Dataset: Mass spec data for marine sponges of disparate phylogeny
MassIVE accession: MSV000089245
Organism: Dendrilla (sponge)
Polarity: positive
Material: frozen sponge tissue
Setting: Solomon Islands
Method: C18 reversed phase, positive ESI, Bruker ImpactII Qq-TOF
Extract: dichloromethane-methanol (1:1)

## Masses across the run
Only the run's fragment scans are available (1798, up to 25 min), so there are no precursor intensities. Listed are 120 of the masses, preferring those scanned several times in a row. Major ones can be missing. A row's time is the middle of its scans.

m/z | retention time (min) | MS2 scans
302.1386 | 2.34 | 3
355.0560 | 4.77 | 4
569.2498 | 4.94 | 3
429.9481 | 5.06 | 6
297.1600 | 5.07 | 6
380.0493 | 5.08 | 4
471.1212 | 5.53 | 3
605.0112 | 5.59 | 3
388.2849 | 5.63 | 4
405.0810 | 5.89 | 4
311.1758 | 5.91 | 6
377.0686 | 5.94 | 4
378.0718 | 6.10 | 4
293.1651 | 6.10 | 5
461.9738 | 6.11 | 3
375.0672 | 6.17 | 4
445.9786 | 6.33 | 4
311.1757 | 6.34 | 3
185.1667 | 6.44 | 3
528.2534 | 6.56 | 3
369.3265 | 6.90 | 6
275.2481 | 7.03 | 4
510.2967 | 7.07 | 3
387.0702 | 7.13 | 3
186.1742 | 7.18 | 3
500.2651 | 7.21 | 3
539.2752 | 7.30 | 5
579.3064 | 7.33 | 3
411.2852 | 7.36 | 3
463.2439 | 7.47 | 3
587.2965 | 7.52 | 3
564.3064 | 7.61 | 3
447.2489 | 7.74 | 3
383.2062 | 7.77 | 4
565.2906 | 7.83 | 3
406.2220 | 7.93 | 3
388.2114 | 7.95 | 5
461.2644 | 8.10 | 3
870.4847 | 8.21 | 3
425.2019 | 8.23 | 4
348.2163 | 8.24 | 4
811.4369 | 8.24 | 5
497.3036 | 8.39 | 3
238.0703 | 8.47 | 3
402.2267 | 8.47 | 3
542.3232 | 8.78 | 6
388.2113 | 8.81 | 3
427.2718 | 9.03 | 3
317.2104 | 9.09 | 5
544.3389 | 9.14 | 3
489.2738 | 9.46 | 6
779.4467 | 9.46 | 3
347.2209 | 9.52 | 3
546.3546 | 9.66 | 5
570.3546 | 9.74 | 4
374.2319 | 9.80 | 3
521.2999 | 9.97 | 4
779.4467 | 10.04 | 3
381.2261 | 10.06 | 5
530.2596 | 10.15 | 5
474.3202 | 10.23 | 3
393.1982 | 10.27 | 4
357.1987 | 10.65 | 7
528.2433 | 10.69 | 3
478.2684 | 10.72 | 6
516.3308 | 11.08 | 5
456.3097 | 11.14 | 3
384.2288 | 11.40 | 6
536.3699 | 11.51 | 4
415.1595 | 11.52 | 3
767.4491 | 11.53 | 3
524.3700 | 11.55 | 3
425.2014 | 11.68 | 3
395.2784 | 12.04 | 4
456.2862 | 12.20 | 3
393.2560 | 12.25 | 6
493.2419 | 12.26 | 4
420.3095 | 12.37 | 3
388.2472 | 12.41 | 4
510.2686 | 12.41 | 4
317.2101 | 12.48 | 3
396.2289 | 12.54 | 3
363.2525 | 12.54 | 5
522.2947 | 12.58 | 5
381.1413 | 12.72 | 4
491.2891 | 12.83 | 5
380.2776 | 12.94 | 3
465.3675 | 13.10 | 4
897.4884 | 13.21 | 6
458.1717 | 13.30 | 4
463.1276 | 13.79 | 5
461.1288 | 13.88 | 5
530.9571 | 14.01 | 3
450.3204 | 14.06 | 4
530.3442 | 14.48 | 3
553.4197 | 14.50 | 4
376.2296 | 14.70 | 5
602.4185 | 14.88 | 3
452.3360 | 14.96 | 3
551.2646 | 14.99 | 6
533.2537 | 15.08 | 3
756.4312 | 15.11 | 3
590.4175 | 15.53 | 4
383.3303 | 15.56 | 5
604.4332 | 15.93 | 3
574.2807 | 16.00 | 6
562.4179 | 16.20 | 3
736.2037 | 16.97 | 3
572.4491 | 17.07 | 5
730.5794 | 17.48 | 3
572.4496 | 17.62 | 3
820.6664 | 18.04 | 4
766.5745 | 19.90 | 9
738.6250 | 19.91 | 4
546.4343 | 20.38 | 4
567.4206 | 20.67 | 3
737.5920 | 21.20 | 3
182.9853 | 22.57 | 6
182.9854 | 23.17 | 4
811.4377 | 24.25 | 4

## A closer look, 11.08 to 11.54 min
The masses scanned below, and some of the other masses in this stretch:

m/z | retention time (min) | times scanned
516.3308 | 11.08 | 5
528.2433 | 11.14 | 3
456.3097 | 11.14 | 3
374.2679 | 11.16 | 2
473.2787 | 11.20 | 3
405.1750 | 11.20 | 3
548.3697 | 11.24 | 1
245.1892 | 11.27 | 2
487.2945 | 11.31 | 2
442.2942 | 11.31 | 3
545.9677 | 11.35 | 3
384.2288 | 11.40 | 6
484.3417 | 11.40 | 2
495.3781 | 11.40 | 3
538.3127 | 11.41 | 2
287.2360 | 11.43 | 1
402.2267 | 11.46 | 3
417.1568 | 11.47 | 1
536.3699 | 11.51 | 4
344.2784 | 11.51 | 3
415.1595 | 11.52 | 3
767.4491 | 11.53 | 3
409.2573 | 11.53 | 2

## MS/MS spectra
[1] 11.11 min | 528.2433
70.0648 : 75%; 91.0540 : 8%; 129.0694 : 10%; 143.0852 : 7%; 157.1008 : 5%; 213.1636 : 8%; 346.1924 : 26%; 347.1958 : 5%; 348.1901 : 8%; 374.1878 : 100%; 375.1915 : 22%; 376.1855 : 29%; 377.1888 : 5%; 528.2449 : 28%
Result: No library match. No formula scored well. Low-mass fragments fit 157.1008 C12H13+, 143.0852 C11H11+, 129.0694 C10H9+, 91.0540 C7H7+, 70.0648 C4H8N+. Commonly read as 70.0648 (proline immonium), though other structures fit.

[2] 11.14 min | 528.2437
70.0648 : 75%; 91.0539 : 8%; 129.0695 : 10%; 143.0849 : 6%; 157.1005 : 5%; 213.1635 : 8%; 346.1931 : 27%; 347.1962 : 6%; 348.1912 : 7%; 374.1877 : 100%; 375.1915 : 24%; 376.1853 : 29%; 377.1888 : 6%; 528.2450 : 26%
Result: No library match. No formula scored well. Low-mass fragments fit 143.0849 C11H11+, 129.0695 C10H9+, 91.0539 C7H7+, 70.0648 C4H8N+. Commonly read as 70.0648 (proline immonium), though other structures fit.

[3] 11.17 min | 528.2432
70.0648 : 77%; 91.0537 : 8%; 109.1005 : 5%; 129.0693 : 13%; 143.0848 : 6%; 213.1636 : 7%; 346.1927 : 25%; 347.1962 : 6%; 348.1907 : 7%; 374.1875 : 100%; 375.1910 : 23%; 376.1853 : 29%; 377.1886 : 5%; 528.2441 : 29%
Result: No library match. No formula scored well. Low-mass fragments fit 143.0848 C11H11+, 129.0693 C10H9+, 109.1005 C8H13+, 91.0537 C7H7+, 70.0648 C4H8N+. Commonly read as 70.0648 (proline immonium), though other structures fit.

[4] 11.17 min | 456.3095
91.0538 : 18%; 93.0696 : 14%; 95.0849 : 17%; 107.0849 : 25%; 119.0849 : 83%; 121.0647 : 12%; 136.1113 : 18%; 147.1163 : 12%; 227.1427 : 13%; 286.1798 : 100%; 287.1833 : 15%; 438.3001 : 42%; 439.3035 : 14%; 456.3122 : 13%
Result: The ion is C28H42NO4+.
Assigned peaks:
91.0538: C7H7+
93.0696: C7H9+
95.0849: C7H11+
107.0849: C8H11+
119.0849: C9H11+
121.0647: C8H9O+
136.1113: C9H14N+
147.1163: C11H15+
227.1427: C16H19O+
286.1798: C18H24NO2+
438.3001: C28H40NO3+
456.3122: precursor

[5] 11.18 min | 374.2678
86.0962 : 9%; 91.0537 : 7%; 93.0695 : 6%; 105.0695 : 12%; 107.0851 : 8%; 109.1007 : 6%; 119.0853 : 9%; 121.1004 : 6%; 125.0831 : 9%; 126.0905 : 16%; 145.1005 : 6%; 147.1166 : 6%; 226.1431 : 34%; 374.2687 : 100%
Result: Ion C23H36NO3+, likely [M+H]+ of C23H35NO3; structure open.
Assigned peaks:
86.0962: C5H12N+
91.0537: C7H7+
93.0695: C7H9+
105.0695: C8H9+
107.0851: C8H11+
109.1007: C8H13+
119.0853: C9H11+
121.1004: C9H13+
126.0905: C7H12NO+
145.1005: C11H13+
147.1166: C11H15+
226.1431: C12H20NO3+
374.2687: precursor

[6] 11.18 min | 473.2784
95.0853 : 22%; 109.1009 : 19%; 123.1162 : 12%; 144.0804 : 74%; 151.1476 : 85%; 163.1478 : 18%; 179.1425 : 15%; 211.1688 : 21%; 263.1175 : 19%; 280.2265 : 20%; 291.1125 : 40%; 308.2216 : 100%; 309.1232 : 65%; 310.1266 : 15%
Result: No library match. Ranked ion formulas (unconfirmed): C30H37N2O3+ 0.60; C22H41N4O5S+ 0.14. Top candidate: [M+H]+ of C30H36N2O3. If C30H37N2O3+: peaks explained: 309.1232 C18H17N2O3+, 308.2216 C18H30NO3+, 291.1125 C18H15N2O2+, 280.2265 C17H30NO2+, 263.1175 C17H15N2O+, 211.1688 C13H23O2+, 179.1425 C12H19O+, 163.1478 C12H19+, 151.1476 C11H19+, 144.0804 C10H10N+, 123.1162 C9H15+, 109.1009 C8H13+, 95.0853 C7H11+.

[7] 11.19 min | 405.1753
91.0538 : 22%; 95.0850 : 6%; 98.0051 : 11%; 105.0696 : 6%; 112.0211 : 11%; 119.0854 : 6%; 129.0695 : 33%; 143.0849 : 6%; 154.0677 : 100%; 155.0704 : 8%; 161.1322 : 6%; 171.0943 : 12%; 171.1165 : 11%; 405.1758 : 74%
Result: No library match. No formula scored well. Low-mass fragments fit 171.1165 C13H15+, 161.1322 C12H17+, 143.0849 C11H11+, 129.0695 C10H9+, 119.0854 C9H11+, 105.0696 C8H9+, 95.0850 C7H11+, 91.0538 C7H7+. Commonly read as 91.0538 (benzyl or tropylium), though other structures fit.

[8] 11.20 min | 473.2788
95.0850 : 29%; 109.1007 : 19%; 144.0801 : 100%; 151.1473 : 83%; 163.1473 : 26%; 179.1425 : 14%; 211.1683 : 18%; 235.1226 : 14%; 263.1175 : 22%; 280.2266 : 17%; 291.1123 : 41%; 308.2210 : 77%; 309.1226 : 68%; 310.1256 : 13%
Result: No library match. Ranked ion formulas (unconfirmed): C30H37N2O3+ 0.84; C22H41N4O5S+ 0.13. Top candidate: [M+H]+ of C30H36N2O3. If C30H37N2O3+: peaks explained: 309.1226 C18H17N2O3+, 308.2210 C18H30NO3+, 291.1123 C18H15N2O2+, 280.2266 C17H30NO2+, 263.1175 C17H15N2O+, 235.1226 C16H15N2+, 211.1683 C13H23O2+, 179.1425 C12H19O+, 163.1473 C12H19+, 151.1473 C11H19+, 144.0801 C10H10N+, 109.1007 C8H13+, 95.0850 C7H11+.

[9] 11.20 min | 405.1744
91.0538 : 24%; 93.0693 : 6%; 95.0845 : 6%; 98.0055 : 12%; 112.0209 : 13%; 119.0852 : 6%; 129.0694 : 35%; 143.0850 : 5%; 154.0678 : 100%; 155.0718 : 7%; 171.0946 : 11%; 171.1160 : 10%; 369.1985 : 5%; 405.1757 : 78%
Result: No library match. Ranked ion formulas (unconfirmed): C23H25N4OS+ 0.19. Low-mass fragments fit 171.1160 C13H15+, 143.0850 C11H11+, 129.0694 C10H9+, 119.0852 C9H11+, 95.0845 C7H11+, 93.0693 C7H9+, 91.0538 C7H7+. Commonly read as 91.0538 (benzyl or tropylium), though other structures fit.

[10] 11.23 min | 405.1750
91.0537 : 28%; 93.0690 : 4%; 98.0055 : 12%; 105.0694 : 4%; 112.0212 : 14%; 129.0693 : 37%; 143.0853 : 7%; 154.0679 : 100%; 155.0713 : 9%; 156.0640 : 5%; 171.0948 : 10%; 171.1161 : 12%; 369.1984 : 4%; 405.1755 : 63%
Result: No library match. Ranked ion formulas (unconfirmed): C20H26FN4O2S+ 0.77. Top candidate: [M+H]+ of C20H25FN4O2S. If C20H26FN4O2S+: peaks explained: 171.1161 C13H15+, 171.0948 C8H15N2S+, 154.0679 C8H12NS+, 129.0693 C10H9+, 112.0212 C5H6NS+, 98.0055 C4H4NS+, 91.0537 C7H7+.

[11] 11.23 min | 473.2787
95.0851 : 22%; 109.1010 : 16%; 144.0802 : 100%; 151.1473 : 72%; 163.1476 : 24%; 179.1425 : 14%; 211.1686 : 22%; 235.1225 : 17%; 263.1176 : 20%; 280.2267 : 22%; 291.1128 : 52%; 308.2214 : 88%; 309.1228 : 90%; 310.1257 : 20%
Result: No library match. Ranked ion formulas (unconfirmed): C30H37N2O3+ 0.62; C22H41N4O5S+ 0.13. Top candidate: [M+H]+ of C30H36N2O3. If C30H37N2O3+: fragment formulas: 309.1228 C18H17N2O3+, 308.2214 C18H30NO3+, 291.1128 C18H15N2O2+, 280.2267 C17H30NO2+, 263.1176 C17H15N2O+, 235.1225 C16H15N2+, 211.1686 C13H23O2+, 179.1425 C12H19O+, 163.1476 C12H19+, 151.1473 C11H19+, 144.0802 C10H10N+, 109.1010 C8H13+, 95.0851 C7H11+.

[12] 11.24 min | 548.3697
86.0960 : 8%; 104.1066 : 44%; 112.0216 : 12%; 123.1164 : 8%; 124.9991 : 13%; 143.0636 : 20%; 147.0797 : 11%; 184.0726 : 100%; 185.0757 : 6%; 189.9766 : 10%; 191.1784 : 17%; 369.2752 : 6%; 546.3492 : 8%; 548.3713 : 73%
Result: lysophosphatidylcholine; LPC 20:2; C28H54NO7P; [M+H]+. The chain is known only by its carbons and double bonds.
Assigned peaks:
86.0960: C5H12N+
104.1066: C5H14NO+
123.1164: C9H15+
124.9991: C2H6O4P+
147.0797: C10H11O+
184.0726: C5H15NO4P+
191.1784: C14H23+
369.2752: C18H42O5P+
548.3713: precursor

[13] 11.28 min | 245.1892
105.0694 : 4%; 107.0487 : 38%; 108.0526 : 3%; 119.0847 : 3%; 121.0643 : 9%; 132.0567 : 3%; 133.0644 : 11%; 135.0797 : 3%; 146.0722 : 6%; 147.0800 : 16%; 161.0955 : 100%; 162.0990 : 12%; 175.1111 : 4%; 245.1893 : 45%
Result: The ion is C17H25O+.
Assigned peaks:
107.0487: C7H7O+
121.0643: C8H9O+
133.0644: C9H9O+
147.0800: C10H11O+
161.0955: C11H13O+
245.1893: precursor

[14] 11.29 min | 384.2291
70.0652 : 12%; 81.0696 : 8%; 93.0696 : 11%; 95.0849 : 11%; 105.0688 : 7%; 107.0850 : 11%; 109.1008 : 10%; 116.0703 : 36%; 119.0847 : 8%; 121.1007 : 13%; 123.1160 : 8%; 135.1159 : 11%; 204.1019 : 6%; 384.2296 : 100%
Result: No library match. Ranked ion formulas (unconfirmed): C20H35NO4P+ 0.41; C22H30N3O3+ 0.08. Low-mass fragments fit 135.1159 C10H15+, 123.1160 C9H15+, 121.1007 C9H13+, 119.0847 C9H11+, 116.0703 C5H10NO2+, 109.1008 C8H13+, 107.0850 C8H11+, 105.0688 C8H9+, 95.0849 C7H11+, 93.0696 C7H9+, 81.0696 C6H9+, 70.0652 C4H8N+. Commonly read as 70.0652 (proline immonium), though other structures fit.

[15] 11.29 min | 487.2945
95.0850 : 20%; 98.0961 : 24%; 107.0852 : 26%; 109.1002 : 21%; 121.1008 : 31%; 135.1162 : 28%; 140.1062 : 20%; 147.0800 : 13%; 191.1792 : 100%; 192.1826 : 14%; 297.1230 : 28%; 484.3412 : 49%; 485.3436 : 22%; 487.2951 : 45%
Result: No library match. No formula scored well. Low-mass fragments fit 135.1162 C10H15+, 121.1008 C9H13+, 109.1002 C8H13+, 107.0852 C8H11+, 98.0961 C6H12N+, 95.0850 C7H11+.

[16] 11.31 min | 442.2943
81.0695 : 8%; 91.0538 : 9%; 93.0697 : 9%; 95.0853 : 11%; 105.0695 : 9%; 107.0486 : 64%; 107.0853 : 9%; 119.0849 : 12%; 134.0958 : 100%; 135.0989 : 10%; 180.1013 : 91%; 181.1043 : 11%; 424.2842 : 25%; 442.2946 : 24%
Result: The ion is C27H40NO4+. Class: Macrolide lactams.
Assigned peaks:
81.0695: C6H9+
91.0538: C7H7+
93.0697: C7H9+
95.0853: C7H11+
105.0695: C8H9+
107.0486: C7H7O+
107.0853: C8H11+
119.0849: C9H11+
134.0958: C9H12N+
180.1013: C10H14NO2+
424.2842: C27H38NO3+
442.2946: precursor

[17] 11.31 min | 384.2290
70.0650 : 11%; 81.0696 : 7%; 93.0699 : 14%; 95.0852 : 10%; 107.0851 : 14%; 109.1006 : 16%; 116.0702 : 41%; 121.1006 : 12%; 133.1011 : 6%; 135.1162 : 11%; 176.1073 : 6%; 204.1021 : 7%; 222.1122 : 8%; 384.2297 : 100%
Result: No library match. Ranked ion formulas (unconfirmed): C20H35NO4P+ 0.28; C22H30N3O3+ 0.09. Low-mass fragments fit 135.1162 C10H15+, 133.1011 C10H13+, 121.1006 C9H13+, 116.0702 C5H10NO2+, 109.1006 C8H13+, 107.0851 C8H11+, 95.0852 C7H11+, 93.0699 C7H9+, 81.0696 C6H9+, 70.0650 C4H8N+. Commonly read as 70.0650 (proline immonium), though other structures fit.

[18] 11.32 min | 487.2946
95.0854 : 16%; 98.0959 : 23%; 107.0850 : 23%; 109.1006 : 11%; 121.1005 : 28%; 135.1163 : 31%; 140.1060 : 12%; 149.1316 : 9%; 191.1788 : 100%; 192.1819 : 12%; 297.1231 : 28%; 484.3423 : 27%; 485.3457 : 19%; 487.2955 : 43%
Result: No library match. Ranked ion formulas (unconfirmed): C31H39N2O3+ 0.21. Low-mass fragments fit 149.1316 C11H17+, 135.1163 C10H15+, 121.1005 C9H13+, 109.1006 C8H13+, 107.0850 C8H11+, 98.0959 C6H12N+, 95.0854 C7H11+.

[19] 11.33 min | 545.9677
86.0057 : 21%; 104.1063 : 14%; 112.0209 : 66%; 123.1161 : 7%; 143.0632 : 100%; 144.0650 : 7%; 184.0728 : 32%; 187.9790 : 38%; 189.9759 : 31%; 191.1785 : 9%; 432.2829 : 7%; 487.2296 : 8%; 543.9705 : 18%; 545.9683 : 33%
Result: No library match. No formula scored well. Low-mass fragments fit 123.1161 C9H15+, 104.1063 C5H14NO+.

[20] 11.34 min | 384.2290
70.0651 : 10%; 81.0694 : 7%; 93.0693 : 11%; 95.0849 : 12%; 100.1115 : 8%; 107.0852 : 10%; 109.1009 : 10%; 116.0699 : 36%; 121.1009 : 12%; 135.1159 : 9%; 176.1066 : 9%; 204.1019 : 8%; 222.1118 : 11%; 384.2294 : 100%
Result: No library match. Ranked ion formulas (unconfirmed): C20H35NO4P+ 0.27. Low-mass fragments fit 135.1159 C10H15+, 121.1009 C9H13+, 116.0699 C5H10NO2+, 109.1009 C8H13+, 107.0852 C8H11+, 100.1115 C6H14N+, 95.0849 C7H11+, 93.0693 C7H9+, 81.0694 C6H9+, 70.0651 C4H8N+. Commonly read as 70.0651 (proline immonium), though other structures fit.

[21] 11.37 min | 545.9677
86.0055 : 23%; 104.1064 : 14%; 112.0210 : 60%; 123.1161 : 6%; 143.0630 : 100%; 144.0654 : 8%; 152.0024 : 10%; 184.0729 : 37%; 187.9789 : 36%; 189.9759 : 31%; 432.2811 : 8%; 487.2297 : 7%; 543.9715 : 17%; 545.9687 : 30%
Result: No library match. No formula scored well. Low-mass fragments fit 123.1161 C9H15+, 104.1064 C5H14NO+.

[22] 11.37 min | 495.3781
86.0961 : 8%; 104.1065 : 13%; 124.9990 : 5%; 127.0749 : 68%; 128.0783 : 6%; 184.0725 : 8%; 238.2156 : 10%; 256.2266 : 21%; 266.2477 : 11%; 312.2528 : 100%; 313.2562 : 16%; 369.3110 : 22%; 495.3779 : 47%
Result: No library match. Ranked ion formulas (unconfirmed): C28H51N2O5+ 0.87. If C28H51N2O5+: fragment formulas: 369.3110 C21H41N2O3+, 312.2528 C18H34NO3+, 266.2477 C17H32NO+, 256.2266 C15H30NO2+, 238.2156 C15H28NO+, 127.0749 C7H11O2+, 104.1065 C5H14NO+, 86.0961 C5H12N+.

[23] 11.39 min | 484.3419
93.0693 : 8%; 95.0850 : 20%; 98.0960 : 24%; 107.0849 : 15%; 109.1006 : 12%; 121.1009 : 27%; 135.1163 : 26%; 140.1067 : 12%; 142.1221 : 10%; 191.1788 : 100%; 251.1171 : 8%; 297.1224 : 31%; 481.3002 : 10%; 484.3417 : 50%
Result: Best ion formula, uncertain: C30H46NO4+.
Assigned peaks:
93.0693: C7H9+
95.0850: C7H11+
98.0960: C6H12N+
107.0849: C8H11+
109.1006: C8H13+
121.1009: C9H13+
135.1163: C10H15+
140.1067: C8H14NO+
142.1221: C8H16NO+
191.1788: C14H23+
484.3417: precursor

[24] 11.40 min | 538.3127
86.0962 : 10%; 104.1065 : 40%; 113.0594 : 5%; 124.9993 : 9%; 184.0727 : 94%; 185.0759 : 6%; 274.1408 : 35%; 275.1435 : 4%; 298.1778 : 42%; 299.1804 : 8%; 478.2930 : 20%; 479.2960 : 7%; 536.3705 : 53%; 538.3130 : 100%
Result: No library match. No formula scored well. Losses from the precursor: C2H4O2 to 478.2930. Low-mass fragments fit 104.1065 C5H14NO+, 86.0962 C5H12N+. Commonly read as 104.1065 (choline), though other structures fit.

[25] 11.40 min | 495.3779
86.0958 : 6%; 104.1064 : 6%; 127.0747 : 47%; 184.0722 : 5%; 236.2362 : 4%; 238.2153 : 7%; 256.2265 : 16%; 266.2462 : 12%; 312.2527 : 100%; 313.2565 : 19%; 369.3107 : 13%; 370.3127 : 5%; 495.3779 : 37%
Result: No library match. Ranked ion formulas (unconfirmed): C28H51N2O5+ 0.86. If C28H51N2O5+: fragment formulas: 369.3107 C21H41N2O3+, 312.2527 C18H34NO3+, 266.2462 C17H32NO+, 256.2265 C15H30NO2+, 238.2153 C15H28NO+, 127.0747 C7H11O2+, 104.1064 C5H14NO+, 86.0958 C5H12N+.

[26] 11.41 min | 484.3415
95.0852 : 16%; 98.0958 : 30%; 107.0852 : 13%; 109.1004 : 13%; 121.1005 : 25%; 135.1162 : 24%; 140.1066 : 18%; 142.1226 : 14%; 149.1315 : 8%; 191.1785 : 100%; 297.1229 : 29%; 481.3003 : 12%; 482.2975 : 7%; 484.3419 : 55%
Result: Best ion formula, uncertain: C30H46NO4+.
Assigned peaks:
95.0852: C7H11+
98.0958: C6H12N+
107.0852: C8H11+
109.1004: C8H13+
121.1005: C9H13+
135.1162: C10H15+
140.1066: C8H14NO+
142.1226: C8H16NO+
149.1315: C11H17+
191.1785: C14H23+
484.3419: precursor

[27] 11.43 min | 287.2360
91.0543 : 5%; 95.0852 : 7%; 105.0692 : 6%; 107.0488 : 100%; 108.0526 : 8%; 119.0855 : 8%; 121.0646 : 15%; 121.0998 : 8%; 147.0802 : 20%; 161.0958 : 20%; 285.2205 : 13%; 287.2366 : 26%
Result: The ion is C20H31O+.
Assigned peaks:
91.0543: C7H7+
95.0852: C7H11+
105.0692: C8H9+
107.0488: C7H7O+
119.0855: C9H11+
121.0646: C8H9O+
121.0998: C9H13+
147.0802: C10H11O+
161.0958: C11H13O+
287.2366: precursor
Chance of each structure for C20H30O [M+H]+:
14-Isopropylpodocarpa-8,11,13-trien-13-ol, CC(C)c1c(O)ccc2c1CCC1C(C)(C)CCCC21C: 15%
Ferruginol, CC(C)c1cc2c(cc1O)C1(C)CCCC(C)(C)C1CC2: 5%
something else: 80%

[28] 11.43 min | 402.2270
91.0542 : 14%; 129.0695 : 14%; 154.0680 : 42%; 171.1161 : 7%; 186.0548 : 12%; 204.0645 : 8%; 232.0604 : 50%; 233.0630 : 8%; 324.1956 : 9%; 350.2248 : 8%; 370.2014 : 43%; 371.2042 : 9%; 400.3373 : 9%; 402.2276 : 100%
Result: Ion C23H32NO5+, likely [M+H]+ of C23H31NO5; structure open.
Assigned peaks:
91.0542: C7H7+
129.0695: C10H9+
171.1161: C13H15+
186.0548: C11H8NO2+
204.0645: C11H10NO3+
232.0604: C12H10NO4+
324.1956: C21H26NO2+
370.2014: C22H28NO4+
402.2276: precursor

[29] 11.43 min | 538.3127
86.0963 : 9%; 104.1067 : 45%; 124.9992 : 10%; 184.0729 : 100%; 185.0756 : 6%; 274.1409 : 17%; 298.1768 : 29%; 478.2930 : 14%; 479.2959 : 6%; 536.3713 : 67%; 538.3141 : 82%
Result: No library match. No formula scored well. Low-mass fragments fit 104.1067 C5H14NO+, 86.0963 C5H12N+. Commonly read as 104.1067 (choline), though other structures fit.

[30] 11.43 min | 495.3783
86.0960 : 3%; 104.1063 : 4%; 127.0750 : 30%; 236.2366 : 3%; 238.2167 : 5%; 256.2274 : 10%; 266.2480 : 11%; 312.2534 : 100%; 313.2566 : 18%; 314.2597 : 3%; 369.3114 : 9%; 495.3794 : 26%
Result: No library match. Ranked ion formulas (unconfirmed): C28H51N2O5+ 0.86. If C28H51N2O5+: fragment formulas: 369.3114 C21H41N2O3+, 312.2534 C18H34NO3+, 266.2480 C17H32NO+, 256.2274 C15H30NO2+, 238.2167 C15H28NO+, 127.0750 C7H11O2+.

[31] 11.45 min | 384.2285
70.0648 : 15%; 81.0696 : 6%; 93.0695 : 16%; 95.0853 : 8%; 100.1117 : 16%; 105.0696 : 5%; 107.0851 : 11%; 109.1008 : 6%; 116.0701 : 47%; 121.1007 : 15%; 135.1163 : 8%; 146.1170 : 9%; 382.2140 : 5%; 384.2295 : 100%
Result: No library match. Ranked ion formulas (unconfirmed): C20H35NO4P+ 0.21; C22H30N3O3+ 0.12. Low-mass fragments fit 135.1163 C10H15+, 121.1007 C9H13+, 116.0701 C5H10NO2+, 109.1008 C8H13+, 107.0851 C8H11+, 105.0696 C8H9+, 100.1117 C6H14N+, 95.0853 C7H11+, 93.0695 C7H9+, 81.0696 C6H9+, 70.0648 C4H8N+. Commonly read as 70.0648 (proline immonium), though other structures fit.

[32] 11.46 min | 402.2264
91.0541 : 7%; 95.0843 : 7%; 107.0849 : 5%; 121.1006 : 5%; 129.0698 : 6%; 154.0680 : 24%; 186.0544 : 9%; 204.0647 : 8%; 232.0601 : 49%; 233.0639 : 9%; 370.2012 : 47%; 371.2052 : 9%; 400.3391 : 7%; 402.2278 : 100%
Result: Ion C23H32NO5+, likely [M+H]+ of C23H31NO5; structure open.
Assigned peaks:
91.0541: C7H7+
95.0843: C7H11+
107.0849: C8H11+
121.1006: C9H13+
129.0698: C10H9+
186.0544: C11H8NO2+
204.0647: C11H10NO3+
232.0601: C12H10NO4+
370.2012: C22H28NO4+
402.2278: precursor

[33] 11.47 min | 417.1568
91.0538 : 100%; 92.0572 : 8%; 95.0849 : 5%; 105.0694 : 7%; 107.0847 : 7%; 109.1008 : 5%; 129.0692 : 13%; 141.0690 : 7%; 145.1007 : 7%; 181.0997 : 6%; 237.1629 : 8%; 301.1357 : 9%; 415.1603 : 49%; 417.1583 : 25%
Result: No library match. No formula scored well. Low-mass fragments fit 145.1007 C11H13+, 141.0690 C11H9+, 129.0692 C10H9+, 109.1008 C8H13+, 107.0847 C8H11+, 105.0694 C8H9+, 95.0849 C7H11+, 91.0538 C7H7+. Commonly read as 91.0538 (benzyl or tropylium), though other structures fit.

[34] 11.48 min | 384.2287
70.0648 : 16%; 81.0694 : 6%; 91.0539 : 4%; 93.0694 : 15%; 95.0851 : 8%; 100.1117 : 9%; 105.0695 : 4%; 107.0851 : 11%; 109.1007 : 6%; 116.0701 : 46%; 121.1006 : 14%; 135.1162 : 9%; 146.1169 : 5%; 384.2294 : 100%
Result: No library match. Ranked ion formulas (unconfirmed): C20H35NO4P+ 0.23; C22H30N3O3+ 0.10. Low-mass fragments fit 135.1162 C10H15+, 121.1006 C9H13+, 116.0701 C5H10NO2+, 109.1007 C8H13+, 107.0851 C8H11+, 105.0695 C8H9+, 100.1117 C6H14N+, 95.0851 C7H11+, 93.0694 C7H9+, 91.0539 C7H7+, 81.0694 C6H9+, 70.0648 C4H8N+. Commonly read as 70.0648 (proline immonium), though other structures fit.

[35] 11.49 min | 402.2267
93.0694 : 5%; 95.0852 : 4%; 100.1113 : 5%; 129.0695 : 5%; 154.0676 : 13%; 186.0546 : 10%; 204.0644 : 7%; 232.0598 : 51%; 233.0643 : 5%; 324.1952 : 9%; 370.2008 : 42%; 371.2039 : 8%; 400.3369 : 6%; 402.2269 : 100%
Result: Ion C23H32NO5+, likely [M+H]+ of C23H31NO5; structure open.
Assigned peaks:
93.0694: C7H9+
95.0852: C7H11+
100.1113: C6H14N+
129.0695: C10H9+
186.0546: C11H8NO2+
204.0644: C11H10NO3+
232.0598: C12H10NO4+
324.1952: C21H26NO2+
370.2008: C22H28NO4+
402.2269: precursor

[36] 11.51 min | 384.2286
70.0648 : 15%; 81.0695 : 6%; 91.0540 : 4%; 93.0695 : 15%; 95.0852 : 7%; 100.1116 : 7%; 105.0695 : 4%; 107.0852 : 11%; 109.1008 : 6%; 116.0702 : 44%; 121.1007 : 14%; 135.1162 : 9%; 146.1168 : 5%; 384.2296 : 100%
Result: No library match. Ranked ion formulas (unconfirmed): C20H35NO4P+ 0.22; C22H30N3O3+ 0.10. Low-mass fragments fit 135.1162 C10H15+, 121.1007 C9H13+, 116.0702 C5H10NO2+, 109.1008 C8H13+, 107.0852 C8H11+, 105.0695 C8H9+, 100.1116 C6H14N+, 95.0852 C7H11+, 93.0695 C7H9+, 91.0540 C7H7+, 81.0695 C6H9+, 70.0648 C4H8N+. Commonly read as 70.0648 (proline immonium), though other structures fit.

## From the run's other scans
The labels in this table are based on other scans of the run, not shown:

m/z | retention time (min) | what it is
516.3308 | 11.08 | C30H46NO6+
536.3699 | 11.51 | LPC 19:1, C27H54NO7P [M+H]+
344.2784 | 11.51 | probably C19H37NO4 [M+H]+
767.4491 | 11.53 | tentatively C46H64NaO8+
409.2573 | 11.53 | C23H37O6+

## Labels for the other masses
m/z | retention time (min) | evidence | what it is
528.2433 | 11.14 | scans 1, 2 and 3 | not assigned
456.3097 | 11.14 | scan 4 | C28H42NO4+
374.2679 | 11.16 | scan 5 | probably C23H35NO3 [M+H]+
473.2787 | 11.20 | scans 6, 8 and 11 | not assigned
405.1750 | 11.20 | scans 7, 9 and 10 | not assigned
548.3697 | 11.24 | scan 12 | LPC 20:2, C28H54NO7P [M+H]+
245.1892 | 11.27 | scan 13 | C17H25O+
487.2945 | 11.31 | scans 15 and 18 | not assigned
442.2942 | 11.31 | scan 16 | C27H40NO4+
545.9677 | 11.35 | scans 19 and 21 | not assigned
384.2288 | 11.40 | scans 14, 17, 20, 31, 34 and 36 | not assigned
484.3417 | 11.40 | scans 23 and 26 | tentatively C30H46NO4+
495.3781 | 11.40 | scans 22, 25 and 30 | not assigned
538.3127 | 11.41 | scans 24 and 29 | not assigned
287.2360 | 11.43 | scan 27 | C20H31O+
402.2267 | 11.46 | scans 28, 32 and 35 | probably C23H31NO5 [M+H]+
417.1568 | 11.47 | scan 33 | not assigned
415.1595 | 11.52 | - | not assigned